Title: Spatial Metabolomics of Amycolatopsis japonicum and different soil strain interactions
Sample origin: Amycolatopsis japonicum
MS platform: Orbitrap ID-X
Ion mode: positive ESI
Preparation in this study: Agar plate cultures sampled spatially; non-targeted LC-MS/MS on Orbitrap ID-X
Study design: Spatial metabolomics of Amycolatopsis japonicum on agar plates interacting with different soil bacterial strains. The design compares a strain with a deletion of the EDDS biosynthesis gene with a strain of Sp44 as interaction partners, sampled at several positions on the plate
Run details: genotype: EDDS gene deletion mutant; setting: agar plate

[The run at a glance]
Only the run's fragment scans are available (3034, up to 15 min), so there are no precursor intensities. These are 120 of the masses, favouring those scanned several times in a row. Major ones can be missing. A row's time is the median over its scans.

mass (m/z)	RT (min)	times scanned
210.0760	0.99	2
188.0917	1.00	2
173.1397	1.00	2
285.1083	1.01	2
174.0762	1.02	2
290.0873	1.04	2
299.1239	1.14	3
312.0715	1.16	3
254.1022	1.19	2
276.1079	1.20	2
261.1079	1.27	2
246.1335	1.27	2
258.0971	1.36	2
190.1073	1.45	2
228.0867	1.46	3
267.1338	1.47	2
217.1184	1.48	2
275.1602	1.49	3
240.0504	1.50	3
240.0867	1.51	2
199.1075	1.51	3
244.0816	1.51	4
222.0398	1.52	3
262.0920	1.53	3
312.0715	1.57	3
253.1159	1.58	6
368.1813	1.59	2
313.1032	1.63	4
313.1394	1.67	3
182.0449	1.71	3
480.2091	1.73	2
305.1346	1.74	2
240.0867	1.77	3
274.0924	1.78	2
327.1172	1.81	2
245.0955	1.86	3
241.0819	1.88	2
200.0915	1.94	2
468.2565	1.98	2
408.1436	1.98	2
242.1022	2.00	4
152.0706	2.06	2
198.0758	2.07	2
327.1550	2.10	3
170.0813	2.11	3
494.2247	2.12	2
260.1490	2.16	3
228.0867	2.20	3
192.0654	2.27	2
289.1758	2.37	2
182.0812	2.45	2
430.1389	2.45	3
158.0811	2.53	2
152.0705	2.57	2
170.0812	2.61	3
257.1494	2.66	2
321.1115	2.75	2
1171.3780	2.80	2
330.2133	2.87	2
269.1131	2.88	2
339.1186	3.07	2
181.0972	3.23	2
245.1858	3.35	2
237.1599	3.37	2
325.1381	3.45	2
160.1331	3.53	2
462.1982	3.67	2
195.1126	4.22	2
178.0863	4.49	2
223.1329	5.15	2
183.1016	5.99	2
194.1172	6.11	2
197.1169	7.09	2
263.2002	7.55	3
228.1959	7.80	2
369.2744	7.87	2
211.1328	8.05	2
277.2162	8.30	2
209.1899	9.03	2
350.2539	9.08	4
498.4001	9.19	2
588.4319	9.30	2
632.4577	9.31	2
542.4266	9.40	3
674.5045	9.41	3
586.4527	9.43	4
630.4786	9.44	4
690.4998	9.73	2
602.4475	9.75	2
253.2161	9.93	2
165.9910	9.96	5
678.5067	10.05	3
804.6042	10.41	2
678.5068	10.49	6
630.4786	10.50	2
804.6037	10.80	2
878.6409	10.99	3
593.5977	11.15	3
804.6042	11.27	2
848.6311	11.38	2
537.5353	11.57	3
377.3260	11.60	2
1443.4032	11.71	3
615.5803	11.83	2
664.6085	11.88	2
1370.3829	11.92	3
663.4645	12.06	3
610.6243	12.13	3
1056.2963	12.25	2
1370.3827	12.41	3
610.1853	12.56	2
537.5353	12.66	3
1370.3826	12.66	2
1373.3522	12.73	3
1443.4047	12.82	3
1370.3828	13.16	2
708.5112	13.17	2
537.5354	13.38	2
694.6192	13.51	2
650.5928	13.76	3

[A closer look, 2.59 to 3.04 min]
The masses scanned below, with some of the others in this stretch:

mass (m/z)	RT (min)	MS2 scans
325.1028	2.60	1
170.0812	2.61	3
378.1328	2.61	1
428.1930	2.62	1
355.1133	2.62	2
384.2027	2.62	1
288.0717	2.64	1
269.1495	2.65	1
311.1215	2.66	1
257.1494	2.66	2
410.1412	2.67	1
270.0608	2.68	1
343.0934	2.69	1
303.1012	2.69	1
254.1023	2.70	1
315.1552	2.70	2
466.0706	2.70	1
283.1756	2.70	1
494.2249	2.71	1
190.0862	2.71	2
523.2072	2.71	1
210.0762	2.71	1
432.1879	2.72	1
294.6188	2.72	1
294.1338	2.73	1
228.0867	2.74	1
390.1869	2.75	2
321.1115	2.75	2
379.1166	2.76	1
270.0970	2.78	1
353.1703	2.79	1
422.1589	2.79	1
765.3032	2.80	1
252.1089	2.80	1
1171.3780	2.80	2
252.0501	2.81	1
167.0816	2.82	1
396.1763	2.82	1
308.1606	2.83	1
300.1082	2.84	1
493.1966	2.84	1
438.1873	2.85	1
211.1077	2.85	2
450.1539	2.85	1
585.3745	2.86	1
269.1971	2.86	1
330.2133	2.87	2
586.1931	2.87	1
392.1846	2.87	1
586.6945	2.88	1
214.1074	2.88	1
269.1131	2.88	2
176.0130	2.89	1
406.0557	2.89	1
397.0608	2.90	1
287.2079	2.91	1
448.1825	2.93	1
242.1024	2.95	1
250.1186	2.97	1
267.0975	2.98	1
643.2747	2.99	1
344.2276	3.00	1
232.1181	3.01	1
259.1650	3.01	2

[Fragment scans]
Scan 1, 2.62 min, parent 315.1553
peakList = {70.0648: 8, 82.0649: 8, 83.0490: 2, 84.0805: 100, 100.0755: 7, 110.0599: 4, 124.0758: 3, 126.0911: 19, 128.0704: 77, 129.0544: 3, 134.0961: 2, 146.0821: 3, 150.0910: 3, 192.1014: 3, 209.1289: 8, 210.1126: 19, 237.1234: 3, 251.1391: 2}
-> Composition C14H23N2O6+; not identified further. Class: Carboxylic acids and derivatives.
Peaks:
  70.0648 C4H8N+
  82.0649 C5H8N+
  84.0805 C5H10N+
  100.0755 C5H10NO+
  126.0911 C7H12NO+
  128.0704 C6H10NO2+
  209.1289 C11H17N2O2+
  210.1126 C11H16NO3+

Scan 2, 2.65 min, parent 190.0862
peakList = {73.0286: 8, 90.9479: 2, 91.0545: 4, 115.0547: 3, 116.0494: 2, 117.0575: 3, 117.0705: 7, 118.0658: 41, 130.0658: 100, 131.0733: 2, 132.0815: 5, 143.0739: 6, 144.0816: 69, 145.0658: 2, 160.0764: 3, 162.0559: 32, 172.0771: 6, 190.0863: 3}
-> Composition C11H12NO2+; not identified further. This ion alone may not settle the call.

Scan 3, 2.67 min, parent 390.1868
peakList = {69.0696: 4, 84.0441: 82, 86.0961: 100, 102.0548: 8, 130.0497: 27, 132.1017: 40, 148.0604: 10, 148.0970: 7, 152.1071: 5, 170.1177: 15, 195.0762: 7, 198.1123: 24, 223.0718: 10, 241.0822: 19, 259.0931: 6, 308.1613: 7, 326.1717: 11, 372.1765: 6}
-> Likely formula C16H27N3O8 ([M+H]+, ion C16H28N3O8+). Class: Carboxylic acids and derivatives.
Peaks:
  84.0441 C4H6NO+
  86.0961 C5H12N+
  102.0548 C4H8NO2+
  130.0497 C5H8NO3+
  132.1017 C6H14NO2+
  148.0604 C5H10NO4+
  148.0970 C6H14NO3+
  152.1071 C9H14NO+
  170.1177 C9H16NO2+
  195.0762 C9H11N2O3+
  198.1123 C10H16NO3+
  241.0822 C10H13N2O5+
  372.1765 C16H26N3O7+

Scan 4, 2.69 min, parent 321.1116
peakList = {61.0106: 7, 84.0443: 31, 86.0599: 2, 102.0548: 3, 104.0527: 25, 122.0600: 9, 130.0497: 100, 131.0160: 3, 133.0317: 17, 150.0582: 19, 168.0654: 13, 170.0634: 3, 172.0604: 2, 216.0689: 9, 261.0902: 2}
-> Likely formula C12H20N2O6S ([M+H]+, ion C12H21N2O6S+). Class: Carboxylic acids and derivatives.
Ranked candidates for C12H20N2O6S [M+H]+:
  22% CSCCC(NC(=O)CCC(NC(C)=O)C(=O)O)C(=O)O (in silico)
  78% something else
Peaks:
  61.0106 C2H5S+
  84.0443 C4H6NO+
  104.0527 C4H10NS+
  122.0600 C7H8NO+
  130.0497 C5H8NO3+
  133.0317 C5H9O2S+
  150.0582 C5H12NO2S+
  168.0654 C8H10NO3+
  216.0689 C9H14NO3S+

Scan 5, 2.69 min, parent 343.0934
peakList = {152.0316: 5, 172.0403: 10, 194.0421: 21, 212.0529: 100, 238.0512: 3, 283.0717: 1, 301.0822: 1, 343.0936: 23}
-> Comes out with scan 4, and together they fit one molecule, C12H20N2O6S, as [M+H]+ there and [M+Na]+ here. So this ion is probably C12H20N2NaO6S+.
Ranked candidates for C12H20N2O6S [M+Na]+:
  20% CSCCC(NC(=O)CCC(NC(C)=O)C(=O)O)C(=O)O (in silico)
  3% CSCCC(NC(=O)C(CCC(=O)O)NC(C)=O)C(=O)O (in silico)
  77% something else
Peaks:
  152.0316 C5H7NNaO3+
  172.0403 C5H11NNaO2S+
  194.0421 C7H9NNaO4+
  212.0529 C7H11NNaO5+
  343.0936 precursor

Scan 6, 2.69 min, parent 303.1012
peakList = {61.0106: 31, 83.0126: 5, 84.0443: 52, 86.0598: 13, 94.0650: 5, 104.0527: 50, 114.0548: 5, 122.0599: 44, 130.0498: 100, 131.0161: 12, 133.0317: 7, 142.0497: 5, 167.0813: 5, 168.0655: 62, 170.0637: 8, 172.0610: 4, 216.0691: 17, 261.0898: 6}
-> Elutes with scan 4, and the two masses fit one molecule, C12H20N2O6S, as [M+H]+ there and [M+H-H2O]+ here. That would make the ion C12H19N2O5S+.
Peaks:
  61.0106 C2H5S+
  83.0126 C4H3O2+
  84.0443 C4H6NO+
  86.0598 C4H8NO+
  94.0650 C6H8N+
  104.0527 C4H10NS+
  114.0548 C5H8NO2+
  122.0599 C7H8NO+
  130.0498 C5H8NO3+
  131.0161 C5H7O2S+
  133.0317 C5H9O2S+
  142.0497 C6H8NO3+
  167.0813 C8H11N2O2+
  168.0655 C8H10NO3+
  170.0637 C8H12NOS+
  216.0691 C9H14NO3S+
  261.0898 C10H17N2O4S+

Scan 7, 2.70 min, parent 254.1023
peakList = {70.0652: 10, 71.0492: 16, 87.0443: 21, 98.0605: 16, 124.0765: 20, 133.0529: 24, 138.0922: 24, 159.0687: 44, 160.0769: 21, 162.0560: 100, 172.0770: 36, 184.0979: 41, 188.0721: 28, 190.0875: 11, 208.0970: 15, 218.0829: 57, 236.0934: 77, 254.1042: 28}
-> Composition C12H16NO5+; not identified further. This ion alone may not settle the call.

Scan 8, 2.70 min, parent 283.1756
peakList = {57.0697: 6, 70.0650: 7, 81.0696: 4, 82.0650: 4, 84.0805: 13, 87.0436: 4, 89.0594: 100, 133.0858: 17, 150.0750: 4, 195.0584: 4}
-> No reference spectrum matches. Tentative formulas, best first: C13H23N4O3+ 0.13. Fragments with one fitting formula: 133.0858 C6H13O3+, 89.0594 C4H9O2+, 84.0805 C5H10N+, 70.0650 C4H8N+, 57.0697 C4H9+.

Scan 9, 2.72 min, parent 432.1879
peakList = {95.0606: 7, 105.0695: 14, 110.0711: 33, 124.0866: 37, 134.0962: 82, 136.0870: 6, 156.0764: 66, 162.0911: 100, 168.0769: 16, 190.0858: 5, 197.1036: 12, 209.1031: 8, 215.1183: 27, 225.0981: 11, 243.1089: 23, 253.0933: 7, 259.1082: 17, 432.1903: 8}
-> Likely formula C20H25N5O6 ([M+H]+, ion C20H26N5O6+). Class: Carboxylic acids and derivatives.
Peaks:
  95.0606 C5H7N2+
  105.0695 C8H9+
  110.0711 C5H8N3+
  124.0866 C6H10N3+
  134.0962 C9H12N+
  136.0870 C7H10N3+
  156.0764 C6H10N3O2+
  162.0911 C10H12NO+
  168.0769 C7H10N3O2+
  190.0858 C11H12NO2+
  197.1036 C8H13N4O2+
  209.1031 C9H13N4O2+
  215.1183 C13H15N2O+
  225.0981 C9H13N4O3+
  243.1089 C9H15N4O4+
  253.0933 C10H13N4O4+
  432.1903 precursor

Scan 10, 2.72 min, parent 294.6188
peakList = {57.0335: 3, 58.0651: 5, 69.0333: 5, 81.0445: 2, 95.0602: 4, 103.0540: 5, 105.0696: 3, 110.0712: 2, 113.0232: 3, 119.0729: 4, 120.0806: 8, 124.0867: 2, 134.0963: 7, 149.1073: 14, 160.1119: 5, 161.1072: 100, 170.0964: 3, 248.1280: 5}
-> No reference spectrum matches. Formula: undetermined.

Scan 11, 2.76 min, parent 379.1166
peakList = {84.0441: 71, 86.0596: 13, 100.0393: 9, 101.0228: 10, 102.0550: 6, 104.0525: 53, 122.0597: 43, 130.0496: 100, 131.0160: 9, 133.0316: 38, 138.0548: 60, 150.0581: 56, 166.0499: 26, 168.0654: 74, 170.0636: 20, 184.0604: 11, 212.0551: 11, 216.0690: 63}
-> Likely formula C14H22N2O8S ([M+H]+, ion C14H23N2O8S+). Class: Carboxylic acids and derivatives.
Ranked candidates for C14H22N2O8S [M+H]+:
  21% CSCCC(NC(=O)CCC(NC(=O)CCC(=O)O)C(=O)O)C(=O)O (in silico)
  79% something else
Peaks:
  84.0441 C4H6NO+
  86.0596 C4H8NO+
  100.0393 C4H6NO2+
  101.0228 C4H5O3+
  102.0550 C4H8NO2+
  104.0525 C4H10NS+
  122.0597 C7H8NO+
  130.0496 C5H8NO3+
  131.0160 C5H7O2S+
  133.0316 C5H9O2S+
  138.0548 C7H8NO2+
  150.0581 C5H12NO2S+
  166.0499 C8H8NO3+
  168.0654 C8H10NO3+
  170.0636 C8H12NOS+
  184.0604 C8H10NO4+
  212.0551 C9H10NO5+
  216.0690 C9H14NO3S+

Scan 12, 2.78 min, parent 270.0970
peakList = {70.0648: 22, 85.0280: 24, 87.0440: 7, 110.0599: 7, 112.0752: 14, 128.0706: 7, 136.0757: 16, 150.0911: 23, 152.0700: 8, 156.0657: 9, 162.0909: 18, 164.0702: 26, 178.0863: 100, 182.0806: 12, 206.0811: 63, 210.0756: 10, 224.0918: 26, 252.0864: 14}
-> Likely formula C12H15NO6 ([M+H]+, ion C12H16NO6+). Class: Carboxylic acids and derivatives.
Peaks:
  70.0648 C4H8N+
  85.0280 C4H5O2+
  87.0440 C4H7O2+
  110.0599 C6H8NO+
  112.0752 C6H10NO+
  128.0706 C6H10NO2+
  136.0757 C8H10NO+
  150.0911 C9H12NO+
  152.0700 C8H10NO2+
  156.0657 C7H10NO3+
  162.0909 C10H12NO+
  164.0702 C9H10NO2+
  178.0863 C10H12NO2+
  182.0806 C9H12NO3+
  206.0811 C11H12NO3+
  210.0756 C10H12NO4+
  224.0918 C11H14NO4+
  252.0864 C12H14NO5+

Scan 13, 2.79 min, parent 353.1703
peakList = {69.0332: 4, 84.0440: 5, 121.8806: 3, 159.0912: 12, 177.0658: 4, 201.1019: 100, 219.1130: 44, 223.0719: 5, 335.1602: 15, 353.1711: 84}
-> Likely formula C17H24N2O6 ([M+H]+, ion C17H25N2O6+).
Peaks:
  69.0332 C4H5O+
  84.0440 C4H6NO+
  159.0912 C10H11N2+
  177.0658 C9H9N2O2+
  201.1019 C12H13N2O+
  219.1130 C12H15N2O2+
  335.1602 C17H23N2O5+
  353.1711 precursor

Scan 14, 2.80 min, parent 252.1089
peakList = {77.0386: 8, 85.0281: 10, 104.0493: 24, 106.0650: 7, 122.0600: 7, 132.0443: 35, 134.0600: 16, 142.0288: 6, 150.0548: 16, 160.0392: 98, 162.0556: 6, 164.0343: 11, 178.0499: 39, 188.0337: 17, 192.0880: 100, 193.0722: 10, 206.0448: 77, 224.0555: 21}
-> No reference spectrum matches. Formula: undetermined. Losses from the precursor: C2H4O2 to 192.0880. Fragments with one fitting formula: 122.0600 C7H8NO+, 106.0650 C7H8N+, 104.0493 C7H6N+, 85.0281 C4H5O2+, 77.0386 C6H5+.

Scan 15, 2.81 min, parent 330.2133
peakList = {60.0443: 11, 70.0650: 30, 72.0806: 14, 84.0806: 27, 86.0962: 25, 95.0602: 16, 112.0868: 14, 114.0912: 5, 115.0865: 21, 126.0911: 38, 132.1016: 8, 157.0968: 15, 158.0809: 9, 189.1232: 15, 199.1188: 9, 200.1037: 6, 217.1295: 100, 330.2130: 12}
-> Likely formula C14H27N5O4 ([M+H]+, ion C14H28N5O4+).
Peaks:
  60.0443 C2H6NO+
  70.0650 C4H8N+
  72.0806 C4H10N+
  84.0806 C5H10N+
  86.0962 C5H12N+
  95.0602 C5H7N2+
  112.0868 C5H10N3+
  114.0912 C6H12NO+
  115.0865 C5H11N2O+
  126.0911 C7H12NO+
  132.1016 C6H14NO2+
  157.0968 C7H13N2O2+
  158.0809 C7H12NO3+
  189.1232 C8H17N2O3+
  199.1188 C8H15N4O2+
  217.1295 C8H17N4O3+
  330.2130 precursor

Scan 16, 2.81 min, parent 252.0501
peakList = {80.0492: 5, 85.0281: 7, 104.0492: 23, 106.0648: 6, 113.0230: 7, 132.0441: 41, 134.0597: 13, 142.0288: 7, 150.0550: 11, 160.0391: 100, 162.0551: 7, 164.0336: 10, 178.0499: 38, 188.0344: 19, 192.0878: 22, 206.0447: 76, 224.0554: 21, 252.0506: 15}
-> Likely formula C11H9NO6 ([M+H]+, ion C11H10NO6+).
Peaks:
  80.0492 C5H6N+
  85.0281 C4H5O2+
  104.0492 C7H6N+
  106.0648 C7H8N+
  113.0230 C5H5O3+
  132.0441 C8H6NO+
  134.0597 C8H8NO+
  150.0550 C8H8NO2+
  160.0391 C9H6NO2+
  162.0551 C9H8NO2+
  164.0336 C8H6NO3+
  178.0499 C9H8NO3+
  188.0344 C10H6NO3+
  206.0447 C10H8NO4+
  224.0554 C10H10NO5+
  252.0506 precursor

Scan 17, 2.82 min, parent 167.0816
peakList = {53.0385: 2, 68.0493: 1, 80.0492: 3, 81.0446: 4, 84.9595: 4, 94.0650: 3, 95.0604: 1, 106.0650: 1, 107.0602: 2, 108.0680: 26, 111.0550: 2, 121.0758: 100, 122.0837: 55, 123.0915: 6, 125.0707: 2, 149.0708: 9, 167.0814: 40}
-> Likely formula C8H10N2O2 ([M+H]+, ion C8H11N2O2+).
Peaks:
  108.0680 C6H8N2+•
  121.0758 C7H9N2+
  122.0837 C7H10N2+•
  123.0915 C7H11N2+
  149.0708 C8H9N2O+
  167.0814 precursor

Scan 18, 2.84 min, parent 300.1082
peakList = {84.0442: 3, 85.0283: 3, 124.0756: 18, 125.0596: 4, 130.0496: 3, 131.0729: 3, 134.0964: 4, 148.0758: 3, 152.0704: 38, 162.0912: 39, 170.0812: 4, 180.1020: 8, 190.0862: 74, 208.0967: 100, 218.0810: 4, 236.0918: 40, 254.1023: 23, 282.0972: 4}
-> Likely formula C13H17NO7 ([M+H]+, ion C13H18NO7+). Class: Carboxylic acids and derivatives.
Peaks:
  124.0756 C7H10NO+
  152.0704 C8H10NO2+
  162.0912 C10H12NO+
  170.0812 C8H12NO3+
  180.1020 C10H14NO2+
  190.0862 C11H12NO2+
  208.0967 C11H14NO3+
  218.0810 C12H12NO3+
  236.0918 C12H14NO4+
  254.1023 C12H16NO5+

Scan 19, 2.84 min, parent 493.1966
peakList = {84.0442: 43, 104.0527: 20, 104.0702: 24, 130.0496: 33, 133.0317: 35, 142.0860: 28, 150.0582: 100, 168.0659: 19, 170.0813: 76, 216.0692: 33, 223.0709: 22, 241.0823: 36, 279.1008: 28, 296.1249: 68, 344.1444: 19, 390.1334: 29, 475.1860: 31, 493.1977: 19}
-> Likely formula C19H32N4O9S ([M+H]+, ion C19H33N4O9S+). Class: Carboxylic acids and derivatives.
Peaks:
  84.0442 C4H6NO+
  104.0527 C4H10NS+
  104.0702 C4H10NO2+
  130.0496 C5H8NO3+
  133.0317 C5H9O2S+
  142.0860 C7H12NO2+
  150.0582 C5H12NO2S+
  168.0659 C8H10NO3+
  170.0813 C8H12NO3+
  216.0692 C9H14NO3S+
  223.0709 C10H11N2O4+
  241.0823 C10H13N2O5+
  344.1444 C14H22N3O7+
  475.1860 C19H31N4O8S+
  493.1977 precursor

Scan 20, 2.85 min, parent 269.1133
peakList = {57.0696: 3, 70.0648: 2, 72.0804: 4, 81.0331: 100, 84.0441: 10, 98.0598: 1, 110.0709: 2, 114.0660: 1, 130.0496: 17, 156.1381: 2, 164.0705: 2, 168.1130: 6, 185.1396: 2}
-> Likely formula C12H16N2O5 ([M+H]+, ion C12H17N2O5+). Class: Carboxylic acids and derivatives.
Ranked candidates for C12H16N2O5 [M+H]+:
  20% CC(=O)NC(CCC(=O)NCc1ccco1)C(=O)O (in silico)
  80% something else
Peaks:
  72.0804 C4H10N+
  81.0331 C5H5O+
  84.0441 C4H6NO+
  130.0496 C5H8NO3+

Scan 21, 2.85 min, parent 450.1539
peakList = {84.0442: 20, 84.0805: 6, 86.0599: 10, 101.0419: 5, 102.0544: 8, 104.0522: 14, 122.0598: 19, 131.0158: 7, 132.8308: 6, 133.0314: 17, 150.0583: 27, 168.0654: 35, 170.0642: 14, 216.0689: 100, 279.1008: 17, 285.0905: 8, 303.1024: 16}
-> Likely formula C17H27N3O9S ([M+H]+, ion C17H28N3O9S+). Class: Carboxylic acids and derivatives.
Ranked candidates for C17H27N3O9S [M+H]+:
  15% CSCCC(NC(=O)CCC(NC(=O)CCC(NC(C)=O)C(=O)O)C(=O)O)C(=O)O (in silico)
  85% something else
Peaks:
  84.0442 C4H6NO+
  84.0805 C5H10N+
  86.0599 C4H8NO+
  101.0419 C5H9S+
  102.0544 C4H8NO2+
  104.0522 C4H10NS+
  122.0598 C7H8NO+
  131.0158 C5H7O2S+
  133.0314 C5H9O2S+
  150.0583 C5H12NO2S+
  168.0654 C8H10NO3+
  216.0689 C9H14NO3S+
  279.1008 C10H19N2O5S+
  285.0905 C12H17N2O4S+
  303.1024 C15H17N3O2S+•

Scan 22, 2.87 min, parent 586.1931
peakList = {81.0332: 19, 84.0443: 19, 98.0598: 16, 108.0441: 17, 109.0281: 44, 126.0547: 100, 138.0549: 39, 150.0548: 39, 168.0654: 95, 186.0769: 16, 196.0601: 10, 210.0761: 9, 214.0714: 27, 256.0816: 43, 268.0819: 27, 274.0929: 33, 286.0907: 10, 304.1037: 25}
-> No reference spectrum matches. Formula: undetermined. Fragments with one fitting formula: 168.0654 C8H10NO3+, 138.0549 C7H8NO2+, 126.0547 C6H8NO2+, 109.0281 C6H5O2+, 108.0441 C6H6NO+, 98.0598 C5H8NO+, 84.0443 C4H6NO+, 81.0332 C5H5O+.

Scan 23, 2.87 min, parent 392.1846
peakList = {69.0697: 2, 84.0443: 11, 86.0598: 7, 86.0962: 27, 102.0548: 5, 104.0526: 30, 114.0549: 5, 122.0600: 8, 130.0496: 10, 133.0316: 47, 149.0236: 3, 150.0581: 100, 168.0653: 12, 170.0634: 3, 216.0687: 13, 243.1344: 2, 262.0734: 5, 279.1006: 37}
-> Likely formula C16H29N3O6S ([M+H]+, ion C16H30N3O6S+). Class: Carboxylic acids and derivatives.
Ranked candidates for C16H29N3O6S [M+H]+:
  8% CCC(C)C(N)C(=O)NC(CCC(=O)NC(CCSC)C(=O)O)C(=O)O (in silico)
  6% CSCCC(NC(=O)CCC(NC(=O)C(N)CC(C)C)C(=O)O)C(=O)O (in silico)
  86% something else
Peaks:
  84.0443 C4H6NO+
  86.0598 C4H8NO+
  86.0962 C5H12N+
  102.0548 C4H8NO2+
  104.0526 C4H10NS+
  114.0549 C5H8NO2+
  122.0600 C7H8NO+
  130.0496 C5H8NO3+
  133.0316 C5H9O2S+
  150.0581 C5H12NO2S+
  168.0653 C8H10NO3+
  216.0687 C9H14NO3S+
  262.0734 C10H16NO5S+
  279.1006 C10H19N2O5S+

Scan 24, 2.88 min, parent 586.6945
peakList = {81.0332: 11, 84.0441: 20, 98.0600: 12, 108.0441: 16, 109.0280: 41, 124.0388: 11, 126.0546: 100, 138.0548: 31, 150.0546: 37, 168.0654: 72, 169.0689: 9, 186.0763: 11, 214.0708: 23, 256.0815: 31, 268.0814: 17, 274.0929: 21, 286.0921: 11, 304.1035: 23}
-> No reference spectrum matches. Formula: undetermined. Fragments with one fitting formula: 168.0654 C8H10NO3+, 138.0548 C7H8NO2+, 126.0546 C6H8NO2+, 124.0388 C6H6NO2+, 109.0280 C6H5O2+, 108.0441 C6H6NO+, 98.0600 C5H8NO+, 84.0441 C4H6NO+, 81.0332 C5H5O+.

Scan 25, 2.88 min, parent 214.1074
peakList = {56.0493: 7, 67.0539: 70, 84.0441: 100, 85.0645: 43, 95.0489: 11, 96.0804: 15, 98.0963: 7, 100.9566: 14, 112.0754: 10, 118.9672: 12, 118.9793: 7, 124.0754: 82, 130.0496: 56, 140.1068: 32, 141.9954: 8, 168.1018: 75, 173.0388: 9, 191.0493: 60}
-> Likely formula C10H15NO4 ([M+H]+, ion C10H16NO4+). Class: Carboxylic acids and derivatives.
Peaks:
  56.0493 C3H6N+
  67.0539 C5H7+
  84.0441 C4H6NO+
  85.0645 C5H9O+
  95.0489 C6H7O+
  96.0804 C6H10N+
  98.0963 C6H12N+
  112.0754 C6H10NO+
  124.0754 C7H10NO+
  130.0496 C5H8NO3+
  140.1068 C8H14NO+
  168.1018 C9H14NO2+

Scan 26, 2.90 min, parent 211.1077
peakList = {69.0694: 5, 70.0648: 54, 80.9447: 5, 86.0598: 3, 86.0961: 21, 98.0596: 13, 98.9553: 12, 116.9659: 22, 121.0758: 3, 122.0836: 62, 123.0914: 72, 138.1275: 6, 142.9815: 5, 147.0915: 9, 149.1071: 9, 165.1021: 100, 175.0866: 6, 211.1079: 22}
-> Likely formula C10H14N2O3 ([M+H]+, ion C10H15N2O3+).
Peaks:
  69.0694 C5H9+
  70.0648 C4H8N+
  86.0961 C5H12N+
  98.0596 C5H8NO+
  122.0836 C7H10N2+•
  123.0914 C7H11N2+
  147.0915 C9H11N2+
  149.1071 C9H13N2+
  165.1021 C9H13N2O+
  175.0866 C10H11N2O+
  211.1079 precursor

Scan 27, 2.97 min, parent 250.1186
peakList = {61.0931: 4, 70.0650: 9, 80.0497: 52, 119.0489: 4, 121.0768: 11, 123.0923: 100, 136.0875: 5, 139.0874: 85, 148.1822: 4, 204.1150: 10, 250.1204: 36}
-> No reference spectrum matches. Formula: undetermined. Losses from the precursor: C5H7NO3 to 121.0768. Fragments with one fitting formula: 80.0497 C5H6N+, 70.0650 C4H8N+.

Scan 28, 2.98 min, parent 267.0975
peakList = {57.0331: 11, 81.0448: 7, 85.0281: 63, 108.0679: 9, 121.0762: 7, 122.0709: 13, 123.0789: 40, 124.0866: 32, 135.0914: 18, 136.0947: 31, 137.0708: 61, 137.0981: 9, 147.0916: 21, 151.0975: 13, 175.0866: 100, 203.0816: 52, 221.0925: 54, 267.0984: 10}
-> Composition C12H15N2O5+; not identified further. Class: Carboxylic acids and derivatives.
Ranked candidates for C12H14N2O5 [M+H]+:
  43% Acromelic acid C, O=C(O)CC1C(C(=O)O)NCC1c1ccc(=O)[nH]c1
  57% something else
Peaks:
  57.0331 C3H5O+
  81.0448 C4H5N2+
  85.0281 C4H5O2+
  121.0762 C7H9N2+
  135.0914 C8H11N2+
  137.0708 C7H9N2O+
  147.0916 C9H11N2+
  175.0866 C10H11N2O+
  203.0816 C11H11N2O2+
  221.0925 C11H13N2O3+
  267.0984 precursor

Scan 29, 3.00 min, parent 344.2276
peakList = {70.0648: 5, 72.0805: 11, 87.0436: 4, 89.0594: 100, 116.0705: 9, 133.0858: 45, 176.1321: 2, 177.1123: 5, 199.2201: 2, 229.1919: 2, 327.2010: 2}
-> [M+NH4]+ of C14H30O8: heptaethylene glycol, OCCOCCOCCOCCOCCOCCOCCO. Class: Organooxygen compounds.
Ranked candidates for C14H30O8 [M+NH4]+:
  93% heptaethylene glycol, OCCOCCOCCOCCOCCOCCOCCO
  7% something else
Peaks:
  89.0594 C4H9O2+ (*CCOCCO)
  133.0858 C6H13O3+ (*CCOCCOCCO)
  177.1123 C8H17O4+ (*CCOCCOCCOCCO)

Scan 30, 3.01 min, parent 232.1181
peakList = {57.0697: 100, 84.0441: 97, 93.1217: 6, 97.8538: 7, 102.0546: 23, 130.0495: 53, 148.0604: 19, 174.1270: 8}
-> Likely formula C10H17NO5 ([M+H]+, ion C10H18NO5+). Class: Carboxylic acids and derivatives.
Ranked candidates for C10H17NO5 [M+H]+:
  32% CC(C)CC(=O)NC(CCC(=O)O)C(=O)O
  3% Glu-C5:0, CCCCC(=O)NC(CCC(=O)O)C(=O)O (in silico)
  65% something else
Peaks:
  57.0697 C4H9+
  84.0441 C4H6NO+
  102.0546 C4H8NO2+
  130.0495 C5H8NO3+
  148.0604 C5H10NO4+

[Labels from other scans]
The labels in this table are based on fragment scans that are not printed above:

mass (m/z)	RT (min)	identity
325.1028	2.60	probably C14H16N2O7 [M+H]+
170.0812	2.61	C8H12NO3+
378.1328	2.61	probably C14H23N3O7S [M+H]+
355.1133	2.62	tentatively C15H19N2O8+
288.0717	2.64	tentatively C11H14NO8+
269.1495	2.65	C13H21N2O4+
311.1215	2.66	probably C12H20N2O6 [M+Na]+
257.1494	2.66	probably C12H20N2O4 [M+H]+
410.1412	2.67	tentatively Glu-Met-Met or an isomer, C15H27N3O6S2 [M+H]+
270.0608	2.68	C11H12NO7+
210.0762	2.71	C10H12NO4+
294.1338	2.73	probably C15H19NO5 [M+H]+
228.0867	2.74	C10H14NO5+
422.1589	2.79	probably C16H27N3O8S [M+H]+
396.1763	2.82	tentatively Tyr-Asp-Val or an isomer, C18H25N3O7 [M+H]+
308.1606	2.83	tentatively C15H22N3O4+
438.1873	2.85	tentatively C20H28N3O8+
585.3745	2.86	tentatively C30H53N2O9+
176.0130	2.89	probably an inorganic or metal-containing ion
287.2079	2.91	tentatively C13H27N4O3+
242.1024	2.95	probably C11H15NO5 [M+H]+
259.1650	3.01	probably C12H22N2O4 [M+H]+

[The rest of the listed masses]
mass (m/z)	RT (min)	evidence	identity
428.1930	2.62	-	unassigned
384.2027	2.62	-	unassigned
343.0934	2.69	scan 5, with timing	probably [M+Na]+ of the molecule that gives 321.1115 (C12H20N2O6S)
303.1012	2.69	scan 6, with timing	probably [M+H-H2O]+ of the molecule that gives 321.1115 (C12H20N2O6S)
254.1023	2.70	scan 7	probably C12H16NO5+
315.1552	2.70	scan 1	C14H23N2O6+
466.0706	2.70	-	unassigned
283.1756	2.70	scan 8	unassigned
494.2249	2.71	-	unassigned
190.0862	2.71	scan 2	probably C11H12NO2+
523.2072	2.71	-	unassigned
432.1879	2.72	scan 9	probably C20H25N5O6 [M+H]+
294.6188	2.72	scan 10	unassigned
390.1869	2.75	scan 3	probably C16H27N3O8 [M+H]+
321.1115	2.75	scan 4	probably C12H20N2O6S [M+H]+
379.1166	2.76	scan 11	probably C14H22N2O8S [M+H]+
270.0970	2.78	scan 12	probably C12H15NO6 [M+H]+
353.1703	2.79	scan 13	probably C17H24N2O6 [M+H]+
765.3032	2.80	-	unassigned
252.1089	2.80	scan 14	unassigned
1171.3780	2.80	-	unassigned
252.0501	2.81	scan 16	probably C11H9NO6 [M+H]+
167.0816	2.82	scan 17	probably C8H10N2O2 [M+H]+
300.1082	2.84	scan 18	probably C13H17NO7 [M+H]+
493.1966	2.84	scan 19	probably C19H32N4O9S [M+H]+
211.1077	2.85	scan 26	probably C10H14N2O3 [M+H]+
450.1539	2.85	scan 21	probably C17H27N3O9S [M+H]+
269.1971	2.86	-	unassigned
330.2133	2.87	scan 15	probably C14H27N5O4 [M+H]+
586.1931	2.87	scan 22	unassigned
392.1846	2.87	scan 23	probably C16H29N3O6S [M+H]+
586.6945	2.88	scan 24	unassigned
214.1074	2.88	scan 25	probably C10H15NO4 [M+H]+
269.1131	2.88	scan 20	probably C12H16N2O5 [M+H]+
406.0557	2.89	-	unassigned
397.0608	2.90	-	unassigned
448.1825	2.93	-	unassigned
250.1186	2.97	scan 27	unassigned
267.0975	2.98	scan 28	C12H15N2O5+
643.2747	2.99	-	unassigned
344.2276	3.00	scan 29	heptaethylene glycol, C14H30O8 [M+NH4]+, usually a lab contaminant
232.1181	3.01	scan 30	probably C10H17NO5 [M+H]+

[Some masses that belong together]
- At 2.75 min, 3 masses probably come from one molecule, C12H20N2O6S: 321.1115 [M+H]+, 343.0934 [M+Na]+ and 303.1012 [M+H-H2O]+.